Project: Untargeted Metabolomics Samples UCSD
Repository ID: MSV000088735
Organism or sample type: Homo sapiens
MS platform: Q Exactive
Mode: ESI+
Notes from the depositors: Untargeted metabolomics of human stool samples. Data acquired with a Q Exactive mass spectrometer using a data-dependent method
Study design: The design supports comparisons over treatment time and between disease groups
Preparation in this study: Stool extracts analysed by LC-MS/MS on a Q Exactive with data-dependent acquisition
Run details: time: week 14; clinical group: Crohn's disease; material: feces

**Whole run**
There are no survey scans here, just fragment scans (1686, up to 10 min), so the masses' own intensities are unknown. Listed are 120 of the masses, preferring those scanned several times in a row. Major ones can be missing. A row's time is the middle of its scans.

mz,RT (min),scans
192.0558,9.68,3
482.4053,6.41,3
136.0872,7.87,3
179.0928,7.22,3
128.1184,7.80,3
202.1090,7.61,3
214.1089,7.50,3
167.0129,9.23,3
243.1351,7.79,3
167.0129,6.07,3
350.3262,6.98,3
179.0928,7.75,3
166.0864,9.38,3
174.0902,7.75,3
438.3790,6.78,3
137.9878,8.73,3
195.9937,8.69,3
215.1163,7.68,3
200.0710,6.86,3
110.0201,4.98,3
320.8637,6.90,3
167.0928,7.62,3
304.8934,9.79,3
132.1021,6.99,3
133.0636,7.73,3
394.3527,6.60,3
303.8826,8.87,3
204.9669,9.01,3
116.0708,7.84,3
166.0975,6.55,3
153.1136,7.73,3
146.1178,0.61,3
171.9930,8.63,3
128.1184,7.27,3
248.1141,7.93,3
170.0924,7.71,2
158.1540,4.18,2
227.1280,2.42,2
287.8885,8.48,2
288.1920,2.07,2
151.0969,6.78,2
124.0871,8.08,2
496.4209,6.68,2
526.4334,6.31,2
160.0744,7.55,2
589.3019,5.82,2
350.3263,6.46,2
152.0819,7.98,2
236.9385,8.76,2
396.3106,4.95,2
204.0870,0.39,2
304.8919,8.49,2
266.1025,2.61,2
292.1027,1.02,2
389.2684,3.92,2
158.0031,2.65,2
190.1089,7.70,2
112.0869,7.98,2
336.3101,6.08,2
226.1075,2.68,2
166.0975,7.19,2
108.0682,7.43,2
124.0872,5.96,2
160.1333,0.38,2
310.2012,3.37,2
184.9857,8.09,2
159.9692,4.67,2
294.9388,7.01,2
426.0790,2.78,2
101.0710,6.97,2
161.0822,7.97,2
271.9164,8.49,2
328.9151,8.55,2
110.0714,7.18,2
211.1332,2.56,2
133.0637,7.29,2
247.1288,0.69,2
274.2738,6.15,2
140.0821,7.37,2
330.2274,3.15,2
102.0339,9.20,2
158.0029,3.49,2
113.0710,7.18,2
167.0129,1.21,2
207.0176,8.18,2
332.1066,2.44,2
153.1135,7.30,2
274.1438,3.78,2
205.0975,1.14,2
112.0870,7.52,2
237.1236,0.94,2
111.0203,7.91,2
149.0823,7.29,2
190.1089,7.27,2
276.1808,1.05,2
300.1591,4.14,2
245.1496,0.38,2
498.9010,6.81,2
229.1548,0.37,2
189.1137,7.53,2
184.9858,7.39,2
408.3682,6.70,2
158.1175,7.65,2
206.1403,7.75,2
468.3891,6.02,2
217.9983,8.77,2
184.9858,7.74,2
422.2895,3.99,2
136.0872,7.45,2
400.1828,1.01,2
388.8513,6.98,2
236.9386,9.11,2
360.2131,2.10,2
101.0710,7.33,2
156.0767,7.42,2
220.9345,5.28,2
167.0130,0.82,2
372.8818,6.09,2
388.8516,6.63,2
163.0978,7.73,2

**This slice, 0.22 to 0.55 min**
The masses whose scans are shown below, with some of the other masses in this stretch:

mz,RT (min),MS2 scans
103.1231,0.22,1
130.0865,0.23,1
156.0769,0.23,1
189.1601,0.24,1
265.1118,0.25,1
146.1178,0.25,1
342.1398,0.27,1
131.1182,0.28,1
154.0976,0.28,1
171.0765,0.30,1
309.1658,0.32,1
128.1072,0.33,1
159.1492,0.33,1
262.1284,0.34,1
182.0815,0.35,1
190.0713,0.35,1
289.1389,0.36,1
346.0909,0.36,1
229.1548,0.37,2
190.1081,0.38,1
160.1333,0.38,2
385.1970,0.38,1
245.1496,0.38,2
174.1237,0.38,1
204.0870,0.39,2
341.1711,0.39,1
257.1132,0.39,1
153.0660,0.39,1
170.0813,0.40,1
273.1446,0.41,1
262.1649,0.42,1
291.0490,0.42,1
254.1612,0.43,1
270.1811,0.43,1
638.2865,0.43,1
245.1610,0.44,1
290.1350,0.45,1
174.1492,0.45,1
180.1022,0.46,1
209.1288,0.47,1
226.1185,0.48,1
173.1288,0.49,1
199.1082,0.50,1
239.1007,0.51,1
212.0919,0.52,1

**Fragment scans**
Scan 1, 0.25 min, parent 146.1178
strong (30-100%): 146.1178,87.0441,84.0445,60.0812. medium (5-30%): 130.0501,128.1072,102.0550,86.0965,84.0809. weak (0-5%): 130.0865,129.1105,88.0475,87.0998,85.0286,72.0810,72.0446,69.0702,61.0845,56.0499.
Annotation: The ion is C7H16NO2+. (p = 1.00).
Peak assignments: 146.1178 = precursor; 130.0865 = C6H12NO2+; 128.1072 = C7H14NO+; 102.0550 = C4H8NO2+; 87.0441 = C4H7O2+; 86.0965 = C5H12N+; 84.0809 = C5H10N+; 84.0445 = C4H6NO+; 60.0812 = C3H10N+

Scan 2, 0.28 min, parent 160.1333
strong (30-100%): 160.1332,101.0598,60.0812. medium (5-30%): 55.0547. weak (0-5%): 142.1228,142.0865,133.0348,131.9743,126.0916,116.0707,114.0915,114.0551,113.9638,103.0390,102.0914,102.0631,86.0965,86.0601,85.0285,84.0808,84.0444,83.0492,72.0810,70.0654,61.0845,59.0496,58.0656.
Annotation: The ion is C8H18NO2+. (p = 1.00).
Peak assignments: 160.1332 = precursor; 142.1228 = C8H16NO+; 101.0598 = C5H9O2+; 86.0965 = C5H12N+; 83.0492 = C5H7O+; 60.0812 = C3H10N+; 55.0547 = C4H7+

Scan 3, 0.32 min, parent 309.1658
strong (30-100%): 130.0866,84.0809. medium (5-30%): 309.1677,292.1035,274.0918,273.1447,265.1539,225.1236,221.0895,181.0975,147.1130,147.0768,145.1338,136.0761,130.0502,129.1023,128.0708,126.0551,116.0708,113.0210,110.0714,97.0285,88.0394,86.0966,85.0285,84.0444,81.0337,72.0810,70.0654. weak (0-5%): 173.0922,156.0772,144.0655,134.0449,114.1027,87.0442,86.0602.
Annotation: Ion C12H25N2O7+, likely [M+H]+ of C12H24N2O7; structure open. (p = 0.90). Likely class: Carboxylic acids and derivatives.
Ranked candidates for C12H24N2O7 [M+H]+: fructosyl-lysine, NC(CCCCNCC(=O)C(O)C(O)C(O)CO)C(=O)O (0.22); NCCCCC(NCC(=O)C(O)C(O)C(O)CO)C(=O)O (0.11); NCCCCC(NCC1(O)OC(CO)C(O)C1O)C(=O)O (0.04); NCCCCC(NCC1(O)OCC(O)C(O)C1O)C(=O)O (0.04); not listed (0.59)
Peak assignments: 309.1677 = precursor; 273.1447 = C12H21N2O5+; 225.1236 = C11H17N2O3+; 181.0975 = C9H13N2O2+; 173.0922 = C7H13N2O3+; 147.1130 = C6H15N2O2+; 147.0768 = C5H11N2O3+; 145.1338 = C7H17N2O+; 144.0655 = C6H10NO3+; 136.0761 = C8H10NO+; 134.0449 = C4H8NO4+; 130.0866 = C6H12NO2+; 130.0502 = C5H8NO3+; 129.1023 = C6H13N2O+; 128.0708 = C6H10NO2+; 126.0551 = C6H8NO2+; 116.0708 = C5H10NO2+; 97.0285 = C5H5O2+; 88.0394 = C3H6NO2+; 87.0442 = C4H7O2+; 86.0966 = C5H12N+; 86.0602 = C4H8NO+; 85.0285 = C4H5O2+; 84.0809 = C5H10N+; 84.0444 = C4H6NO+; 81.0337 = C5H5O+; 72.0810 = C4H10N+; 70.0654 = C4H8N+

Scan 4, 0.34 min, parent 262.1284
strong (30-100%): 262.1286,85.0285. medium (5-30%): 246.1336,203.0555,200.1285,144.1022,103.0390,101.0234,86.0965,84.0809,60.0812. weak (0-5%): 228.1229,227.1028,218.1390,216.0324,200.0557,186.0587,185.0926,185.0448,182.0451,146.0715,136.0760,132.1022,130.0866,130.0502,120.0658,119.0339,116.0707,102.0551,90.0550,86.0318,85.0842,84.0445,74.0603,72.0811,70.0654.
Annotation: [M+H]+ of CAR 4:1;O2, C11H19NO6 (rule-based lipid annotation).
Peak assignments: 262.1286 = precursor; 203.0555 = C8H11O6+; 200.1285 = C10H18NO3+; 144.1022 = C7H14NO2+; 103.0390 = C4H7O3+; 101.0234 = C4H5O3+; 86.0965 = C5H12N+; 85.0285 = C4H5O2+; 84.0809 = C5H10N+; 60.0812 = C3H10N+

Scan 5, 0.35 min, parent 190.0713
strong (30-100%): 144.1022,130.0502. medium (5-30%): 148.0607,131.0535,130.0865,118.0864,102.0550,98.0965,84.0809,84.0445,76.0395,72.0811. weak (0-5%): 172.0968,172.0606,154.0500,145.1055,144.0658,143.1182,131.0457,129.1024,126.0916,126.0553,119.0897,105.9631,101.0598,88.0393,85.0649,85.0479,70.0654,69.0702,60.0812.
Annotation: [M+H]+, C7H11NO5, CC(=O)NC(CCC(=O)O)C(=O)O, N-acetyl-dl-glutamic acid [level 2]. (Carboxylic acids and derivatives).
Peak assignments: 172.0606 = C7H10NO4+; 154.0500 = C7H8NO3+; 148.0607 = C5H10NO4+; 144.0658 = C6H10NO3+; 130.0502 = C5H8NO3+ from *CC(NC(C)=O)C(=O)O; 126.0553 = C6H8NO2+; 118.0864 = C5H12NO2+; 102.0550 = C4H8NO2+; 101.0598 = C5H9O2+; 88.0393 = C3H6NO2+; 84.0809 = C5H10N+; 84.0445 = C4H6NO+; 72.0811 = C4H10N+; 70.0654 = C4H8N+

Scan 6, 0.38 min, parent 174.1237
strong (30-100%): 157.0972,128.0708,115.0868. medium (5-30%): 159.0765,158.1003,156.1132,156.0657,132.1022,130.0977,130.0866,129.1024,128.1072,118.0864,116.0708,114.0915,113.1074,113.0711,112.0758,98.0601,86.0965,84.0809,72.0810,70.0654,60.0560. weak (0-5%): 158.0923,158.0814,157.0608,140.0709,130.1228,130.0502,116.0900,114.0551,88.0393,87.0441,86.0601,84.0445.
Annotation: Ion C7H16N3O2+, likely [M+H]+ of C7H15N3O2; structure open. (p = 0.81).
Peak assignments: 158.0923 = C6H12N3O2+; 157.0972 = C7H13N2O2+; 156.1132 = C7H14N3O+; 132.1022 = C6H14NO2+; 130.0977 = C5H12N3O+; 130.0866 = C6H12NO2+; 129.1024 = C6H13N2O+; 128.0708 = C6H10NO2+; 118.0864 = C5H12NO2+; 116.0708 = C5H10NO2+; 115.0868 = C5H11N2O+; 114.0915 = C6H12NO+; 114.0551 = C5H8NO2+; 113.1074 = C6H13N2+; 113.0711 = C5H9N2O+; 112.0758 = C6H10NO+; 98.0601 = C5H8NO+; 86.0965 = C5H12N+; 86.0601 = C4H8NO+; 84.0809 = C5H10N+; 84.0445 = C4H6NO+; 72.0810 = C4H10N+; 70.0654 = C4H8N+

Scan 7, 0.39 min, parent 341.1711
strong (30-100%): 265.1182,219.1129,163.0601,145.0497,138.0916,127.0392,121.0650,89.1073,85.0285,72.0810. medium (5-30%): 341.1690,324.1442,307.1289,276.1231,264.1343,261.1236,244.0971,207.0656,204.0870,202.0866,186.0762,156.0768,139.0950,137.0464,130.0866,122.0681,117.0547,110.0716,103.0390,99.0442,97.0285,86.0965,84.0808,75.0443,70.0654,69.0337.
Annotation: Best ion formula, uncertain: C16H25N2O6+. (p = 0.70).
Peak assignments: 341.1690 = precursor; 324.1442 = C16H22NO6+; 307.1289 = C15H19N2O5+; 276.1231 = C15H18NO4+; 265.1182 = C13H17N2O4+; 261.1236 = C14H17N2O3+; 244.0971 = C14H14NO3+; 219.1129 = C12H15N2O2+; 207.0656 = C11H11O4+; 204.0870 = C8H14NO5+; 186.0762 = C8H12NO4+; 163.0601 = C6H11O5+; 145.0497 = C6H9O4+; 138.0916 = C8H12NO+; 130.0866 = C6H12NO2+; 127.0392 = C6H7O3+; 121.0650 = C8H9O+; 117.0547 = C5H9O3+; 103.0390 = C4H7O3+; 99.0442 = C5H7O2+; 97.0285 = C5H5O2+; 89.1073 = C4H13N2+; 86.0965 = C5H12N+; 85.0285 = C4H5O2+; 84.0808 = C5H10N+; 75.0443 = C3H7O2+; 72.0810 = C4H10N+; 70.0654 = C4H8N+; 69.0337 = C4H5O+

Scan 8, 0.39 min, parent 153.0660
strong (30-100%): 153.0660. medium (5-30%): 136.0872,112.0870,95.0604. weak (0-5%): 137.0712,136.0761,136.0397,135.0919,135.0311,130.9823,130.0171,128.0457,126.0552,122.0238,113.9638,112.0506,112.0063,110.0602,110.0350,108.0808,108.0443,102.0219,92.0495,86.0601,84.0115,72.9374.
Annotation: Ion C7H9N2O2+, likely [M+H]+ of C7H8N2O2; structure open. (p = 0.92).
Ranked candidates for C7H8N2O2 [M+H]+: N1-Methyl-2-pyridone-5-carboxamide, Cn1cc(C(N)=O)ccc1=O (0.35); not listed (0.65)
Peak assignments: 153.0660 = precursor; 136.0397 = C7H6NO2+; 126.0552 = C6H8NO2+; 122.0238 = C6H4NO2+; 110.0602 = C6H8NO+; 95.0604 = C5H7N2+

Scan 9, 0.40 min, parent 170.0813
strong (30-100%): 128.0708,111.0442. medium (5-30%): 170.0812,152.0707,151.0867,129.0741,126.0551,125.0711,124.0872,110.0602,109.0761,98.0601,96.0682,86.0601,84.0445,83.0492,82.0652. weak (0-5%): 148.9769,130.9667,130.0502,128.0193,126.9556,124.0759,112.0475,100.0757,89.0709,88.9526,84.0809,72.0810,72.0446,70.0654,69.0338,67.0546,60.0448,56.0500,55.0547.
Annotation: Level 3: related to the [M+H]+ ion of Acetaminophen, CC(O)=Nc1ccc(O)cc1, with +H2O (+18.0106 Da). 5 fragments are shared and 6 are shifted. Ion formula C8H12NO3+. The link is tentative.
Peak assignments: 170.0812 = precursor; 152.0707 = C8H10NO2+; 128.0708 = C6H10NO2+; 111.0442 = C6H7O2+; 110.0602 = C6H8NO+; 100.0757 = C5H10NO+; 83.0492 = C5H7O+; 82.0652 = C5H8N+; 70.0654 = C4H8N+; 67.0546 = C5H7+

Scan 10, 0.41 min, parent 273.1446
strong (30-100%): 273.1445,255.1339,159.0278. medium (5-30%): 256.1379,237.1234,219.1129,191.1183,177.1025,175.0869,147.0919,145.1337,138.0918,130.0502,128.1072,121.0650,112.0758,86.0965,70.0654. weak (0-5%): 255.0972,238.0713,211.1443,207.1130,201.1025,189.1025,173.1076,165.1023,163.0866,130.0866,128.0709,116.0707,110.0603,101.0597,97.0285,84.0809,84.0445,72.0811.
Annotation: Ion C12H21N2O5+, likely [M+H]+ of C12H20N2O5; structure open. (p = 0.95). Likely class: Diazines.
Ranked candidates for C12H20N2O5 [M+H]+: 4-[5-(3,4-dihydroxybutyl)pyrazin-2-yl]butane-1,2,3-triol, OCC(O)CCc1cnc(CC(O)C(O)CO)cn1 (0.06); 1-[6-(4-hydroxybutyl)pyrazin-2-yl]butane-1,2,3,4-tetrol, OCCCCc1cncc(C(O)C(O)C(O)CO)n1 (0.05); not listed (0.89)
Peak assignments: 273.1445 = precursor; 255.1339 = C12H19N2O4+; 237.1234 = C12H17N2O3+; 219.1129 = C12H15N2O2+; 211.1443 = C11H19N2O2+; 207.1130 = C11H15N2O2+; 201.1025 = C12H13N2O+; 191.1183 = C11H15N2O+; 189.1025 = C11H13N2O+; 177.1025 = C10H13N2O+; 175.0869 = C10H11N2O+; 173.1076 = C11H13N2+; 165.1023 = C9H13N2O+; 163.0866 = C9H11N2O+; 147.0919 = C9H11N2+; 145.1337 = C7H17N2O+; 138.0918 = C8H12NO+; 130.0866 = C6H12NO2+; 130.0502 = C5H8NO3+; 128.1072 = C7H14NO+; 128.0709 = C6H10NO2+; 121.0650 = C8H9O+; 116.0707 = C5H10NO2+; 112.0758 = C6H10NO+; 110.0603 = C6H8NO+; 101.0597 = C5H9O2+; 97.0285 = C5H5O2+; 86.0965 = C5H12N+; 84.0809 = C5H10N+; 84.0445 = C4H6NO+; 72.0811 = C4H10N+; 70.0654 = C4H8N+

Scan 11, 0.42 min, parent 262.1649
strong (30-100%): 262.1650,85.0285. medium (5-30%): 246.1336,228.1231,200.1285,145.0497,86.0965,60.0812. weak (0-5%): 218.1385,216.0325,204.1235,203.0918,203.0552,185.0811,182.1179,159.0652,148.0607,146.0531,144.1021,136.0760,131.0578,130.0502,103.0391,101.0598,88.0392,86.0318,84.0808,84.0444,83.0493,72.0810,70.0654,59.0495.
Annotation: Fragments are those of a acylcarnitine. Mass fits CAR 5:0;O, C12H23NO5, as [M+H]+.
Peak assignments: 262.1650 = precursor; 246.1336 = C11H20NO5+; 228.1231 = C11H18NO4+; 200.1285 = C10H18NO3+; 145.0497 = C6H9O4+; 144.1021 = C7H14NO2+; 136.0760 = C8H10NO+; 103.0391 = C4H7O3+; 86.0965 = C5H12N+; 85.0285 = C4H5O2+; 60.0812 = C3H10N+

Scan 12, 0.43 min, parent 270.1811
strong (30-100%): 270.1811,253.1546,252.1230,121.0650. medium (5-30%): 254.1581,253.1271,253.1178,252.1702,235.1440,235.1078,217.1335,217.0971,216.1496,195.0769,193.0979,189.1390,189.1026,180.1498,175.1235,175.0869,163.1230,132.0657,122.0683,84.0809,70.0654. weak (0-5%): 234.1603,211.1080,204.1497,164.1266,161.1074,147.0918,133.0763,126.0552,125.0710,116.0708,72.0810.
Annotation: Best ion formula, uncertain: C13H24N3O3+. (p = 0.74).
Peak assignments: 270.1811 = precursor; 253.1546 = C13H21N2O3+; 252.1702 = C13H22N3O2+; 235.1440 = C13H19N2O2+; 234.1603 = C13H20N3O+; 217.1335 = C13H17N2O+; 216.1496 = C13H18N3+; 193.0979 = C10H13N2O2+; 189.1390 = C12H17N2+; 189.1026 = C11H13N2O+; 180.1498 = C10H18N3+; 175.1235 = C11H15N2+; 175.0869 = C10H11N2O+; 163.1230 = C10H15N2+; 161.1074 = C10H13N2+; 132.0657 = C5H10NO3+; 121.0650 = C8H9O+; 84.0809 = C5H10N+; 70.0654 = C4H8N+

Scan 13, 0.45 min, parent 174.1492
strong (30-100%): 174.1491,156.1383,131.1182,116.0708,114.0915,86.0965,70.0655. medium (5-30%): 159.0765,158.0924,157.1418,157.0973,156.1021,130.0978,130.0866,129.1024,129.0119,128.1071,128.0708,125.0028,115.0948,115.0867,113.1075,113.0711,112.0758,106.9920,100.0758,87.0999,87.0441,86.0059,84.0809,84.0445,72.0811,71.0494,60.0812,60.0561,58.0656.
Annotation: The ion is C9H20NO2+. (p = 0.99).
Peak assignments: 174.1491 = precursor; 156.1383 = C9H18NO+; 130.0866 = C6H12NO2+; 128.1071 = C7H14NO+; 116.0708 = C5H10NO2+; 114.0915 = C6H12NO+; 112.0758 = C6H10NO+; 100.0758 = C5H10NO+; 87.0441 = C4H7O2+; 86.0965 = C5H12N+; 84.0809 = C5H10N+; 84.0445 = C4H6NO+; 72.0811 = C4H10N+; 71.0494 = C4H7O+; 70.0655 = C4H8N+; 60.0812 = C3H10N+; 58.0656 = C3H8N+

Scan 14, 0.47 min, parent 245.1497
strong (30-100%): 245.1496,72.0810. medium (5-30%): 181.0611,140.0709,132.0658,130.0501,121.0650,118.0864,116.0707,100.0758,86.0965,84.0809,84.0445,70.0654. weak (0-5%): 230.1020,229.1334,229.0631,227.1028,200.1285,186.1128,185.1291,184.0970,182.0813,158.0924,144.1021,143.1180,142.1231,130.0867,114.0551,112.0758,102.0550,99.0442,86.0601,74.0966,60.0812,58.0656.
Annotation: Ion C11H21N2O4+, likely [M+H]+ of C11H20N2O4; structure open. (p = 0.94). Likely class: Carboxylic acids and derivatives.
Ranked candidates for C11H20N2O4 [M+H]+: CC(C)CC(N)C(=O)N1CC(O)CC1C(=O)O (0.11); not listed (0.89)
Peak assignments: 245.1496 = precursor; 200.1285 = C10H18NO3+; 186.1128 = C9H16NO3+; 185.1291 = C9H17N2O2+; 184.0970 = C9H14NO3+; 182.0813 = C9H12NO3+; 144.1021 = C7H14NO2+; 143.1180 = C7H15N2O+; 142.1231 = C8H16NO+; 140.0709 = C7H10NO2+; 132.0658 = C5H10NO3+; 130.0867 = C6H12NO2+; 130.0501 = C5H8NO3+; 121.0650 = C8H9O+; 118.0864 = C5H12NO2+; 116.0707 = C5H10NO2+; 114.0551 = C5H8NO2+; 112.0758 = C6H10NO+; 102.0550 = C4H8NO2+; 100.0758 = C5H10NO+; 99.0442 = C5H7O2+; 86.0965 = C5H12N+; 86.0601 = C4H8NO+; 84.0809 = C5H10N+; 84.0445 = C4H6NO+; 74.0966 = C4H12N+; 72.0810 = C4H10N+; 70.0654 = C4H8N+; 60.0812 = C3H10N+; 58.0656 = C3H8N+

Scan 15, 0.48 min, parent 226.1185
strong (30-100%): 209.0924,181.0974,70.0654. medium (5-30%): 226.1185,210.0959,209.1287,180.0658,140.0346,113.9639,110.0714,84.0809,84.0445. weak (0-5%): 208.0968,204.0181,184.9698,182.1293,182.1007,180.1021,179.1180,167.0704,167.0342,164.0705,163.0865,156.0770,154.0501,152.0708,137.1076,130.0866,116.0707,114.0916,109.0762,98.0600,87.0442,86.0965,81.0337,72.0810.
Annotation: The ion is C10H16N3O3+. (p = 0.97).
Peak assignments: 226.1185 = precursor; 209.0924 = C10H13N2O3+; 181.0974 = C9H13N2O2+; 180.0658 = C9H10NO3+; 156.0770 = C6H10N3O2+; 140.0346 = C6H6NO3+; 137.1076 = C8H13N2+; 110.0714 = C5H8N3+; 84.0809 = C5H10N+; 84.0445 = C4H6NO+; 70.0654 = C4H8N+

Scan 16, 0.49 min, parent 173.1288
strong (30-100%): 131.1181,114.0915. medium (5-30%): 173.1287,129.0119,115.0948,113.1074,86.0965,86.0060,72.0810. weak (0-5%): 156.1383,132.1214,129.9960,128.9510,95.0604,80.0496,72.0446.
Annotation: The ion is C8H17N2O2+. (p = 1.00). Likely class: Carboxylic acids and derivatives. May be an in-source fragment.
Peak assignments: 173.1287 = precursor; 131.1181 = C6H15N2O+; 114.0915 = C6H12NO+; 113.1074 = C6H13N2+; 86.0965 = C5H12N+; 72.0810 = C4H10N+

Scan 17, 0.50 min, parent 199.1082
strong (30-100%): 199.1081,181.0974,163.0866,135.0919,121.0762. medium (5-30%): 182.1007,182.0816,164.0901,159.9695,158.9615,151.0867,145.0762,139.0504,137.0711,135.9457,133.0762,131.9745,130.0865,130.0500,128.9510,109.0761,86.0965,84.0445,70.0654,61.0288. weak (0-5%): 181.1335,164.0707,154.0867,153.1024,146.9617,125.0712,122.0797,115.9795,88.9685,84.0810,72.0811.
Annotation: Ion C9H15N2O3+, likely [M+H]+ of C9H14N2O3; structure open. (p = 0.95). Likely class: Diazines.
Ranked candidates for C9H14N2O3 [M+H]+: 2-Methyl-3-(2',3',4'-trihydroxybutyl)pyrazine, Cc1nccnc1CC(O)C(O)CO (0.26); 4-(6-methylpyrazin-2-yl)butane-1,2,3-triol, Cc1cncc(CC(O)C(O)CO)n1 (0.22); not listed (0.52)
Peak assignments: 199.1081 = precursor; 182.0816 = C9H12NO3+; 181.0974 = C9H13N2O2+; 163.0866 = C9H11N2O+; 154.0867 = C8H12NO2+; 153.1024 = C8H13N2O+; 151.0867 = C8H11N2O+; 145.0762 = C9H9N2+; 139.0504 = C6H7N2O2+; 137.0711 = C7H9N2O+; 135.0919 = C8H11N2+; 133.0762 = C8H9N2+; 130.0865 = C6H12NO2+; 130.0500 = C5H8NO3+; 125.0712 = C6H9N2O+; 121.0762 = C7H9N2+; 109.0761 = C6H9N2+; 86.0965 = C5H12N+; 84.0445 = C4H6NO+; 72.0811 = C4H10N+; 70.0654 = C4H8N+; 61.0288 = C2H5O2+

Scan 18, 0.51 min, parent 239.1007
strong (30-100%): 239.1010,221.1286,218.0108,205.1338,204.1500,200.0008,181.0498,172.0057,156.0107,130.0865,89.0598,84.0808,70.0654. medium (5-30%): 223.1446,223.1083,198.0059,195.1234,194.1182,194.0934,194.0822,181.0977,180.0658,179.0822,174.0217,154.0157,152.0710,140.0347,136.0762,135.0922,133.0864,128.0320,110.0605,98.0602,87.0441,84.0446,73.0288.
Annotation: The ion is C9H16N2NaO4+. Another ion of the same compound would help confirm this.

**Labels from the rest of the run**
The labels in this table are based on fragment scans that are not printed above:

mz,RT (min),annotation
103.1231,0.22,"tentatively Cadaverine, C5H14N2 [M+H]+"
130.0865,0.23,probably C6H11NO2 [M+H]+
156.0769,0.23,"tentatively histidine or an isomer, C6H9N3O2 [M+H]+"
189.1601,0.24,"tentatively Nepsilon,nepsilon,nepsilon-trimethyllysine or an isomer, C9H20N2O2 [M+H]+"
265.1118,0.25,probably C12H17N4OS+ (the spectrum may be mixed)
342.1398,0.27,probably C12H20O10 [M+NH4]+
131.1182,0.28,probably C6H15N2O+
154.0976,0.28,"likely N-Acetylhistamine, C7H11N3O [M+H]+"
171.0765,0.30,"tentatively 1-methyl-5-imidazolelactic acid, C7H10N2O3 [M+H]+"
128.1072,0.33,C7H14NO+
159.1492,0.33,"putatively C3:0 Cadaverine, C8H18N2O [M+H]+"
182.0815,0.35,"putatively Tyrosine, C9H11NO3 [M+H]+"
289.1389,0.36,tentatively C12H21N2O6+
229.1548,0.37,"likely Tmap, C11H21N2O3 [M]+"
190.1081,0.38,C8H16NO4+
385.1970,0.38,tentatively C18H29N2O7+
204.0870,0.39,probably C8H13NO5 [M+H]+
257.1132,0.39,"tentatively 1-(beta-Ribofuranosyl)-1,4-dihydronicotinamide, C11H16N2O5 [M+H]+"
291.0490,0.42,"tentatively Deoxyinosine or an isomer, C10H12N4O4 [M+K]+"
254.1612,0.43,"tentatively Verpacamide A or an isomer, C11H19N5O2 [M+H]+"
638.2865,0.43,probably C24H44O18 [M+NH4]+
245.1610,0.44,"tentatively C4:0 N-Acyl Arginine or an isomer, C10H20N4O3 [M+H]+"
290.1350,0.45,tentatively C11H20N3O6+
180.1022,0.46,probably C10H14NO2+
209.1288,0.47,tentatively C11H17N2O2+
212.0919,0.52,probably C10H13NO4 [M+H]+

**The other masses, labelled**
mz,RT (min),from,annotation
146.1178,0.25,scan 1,C7H16NO2+
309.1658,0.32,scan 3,probably C12H24N2O7 [M+H]+
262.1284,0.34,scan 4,"CAR 4:1;O2, C11H19NO6 [M+H]+"
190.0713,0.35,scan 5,"putatively N-acetyl-dl-glutamic acid, C7H11NO5 [M+H]+"
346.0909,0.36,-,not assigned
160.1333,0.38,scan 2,C8H18NO2+
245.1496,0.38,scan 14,probably C11H20N2O4 [M+H]+
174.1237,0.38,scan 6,probably C7H15N3O2 [M+H]+
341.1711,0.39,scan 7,tentatively C16H25N2O6+
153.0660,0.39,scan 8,probably C7H8N2O2 [M+H]+
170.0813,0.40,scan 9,C8H12NO3+
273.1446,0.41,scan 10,probably C12H20N2O5 [M+H]+
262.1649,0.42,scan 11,"CAR 5:0;O, C12H23NO5 [M+H]+"
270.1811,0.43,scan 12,tentatively C13H24N3O3+
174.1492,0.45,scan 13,C9H20NO2+
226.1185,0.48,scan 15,C10H16N3O3+
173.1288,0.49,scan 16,C8H17N2O2+
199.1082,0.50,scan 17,probably C9H14N2O3 [M+H]+
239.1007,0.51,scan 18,probably C9H16N2NaO4+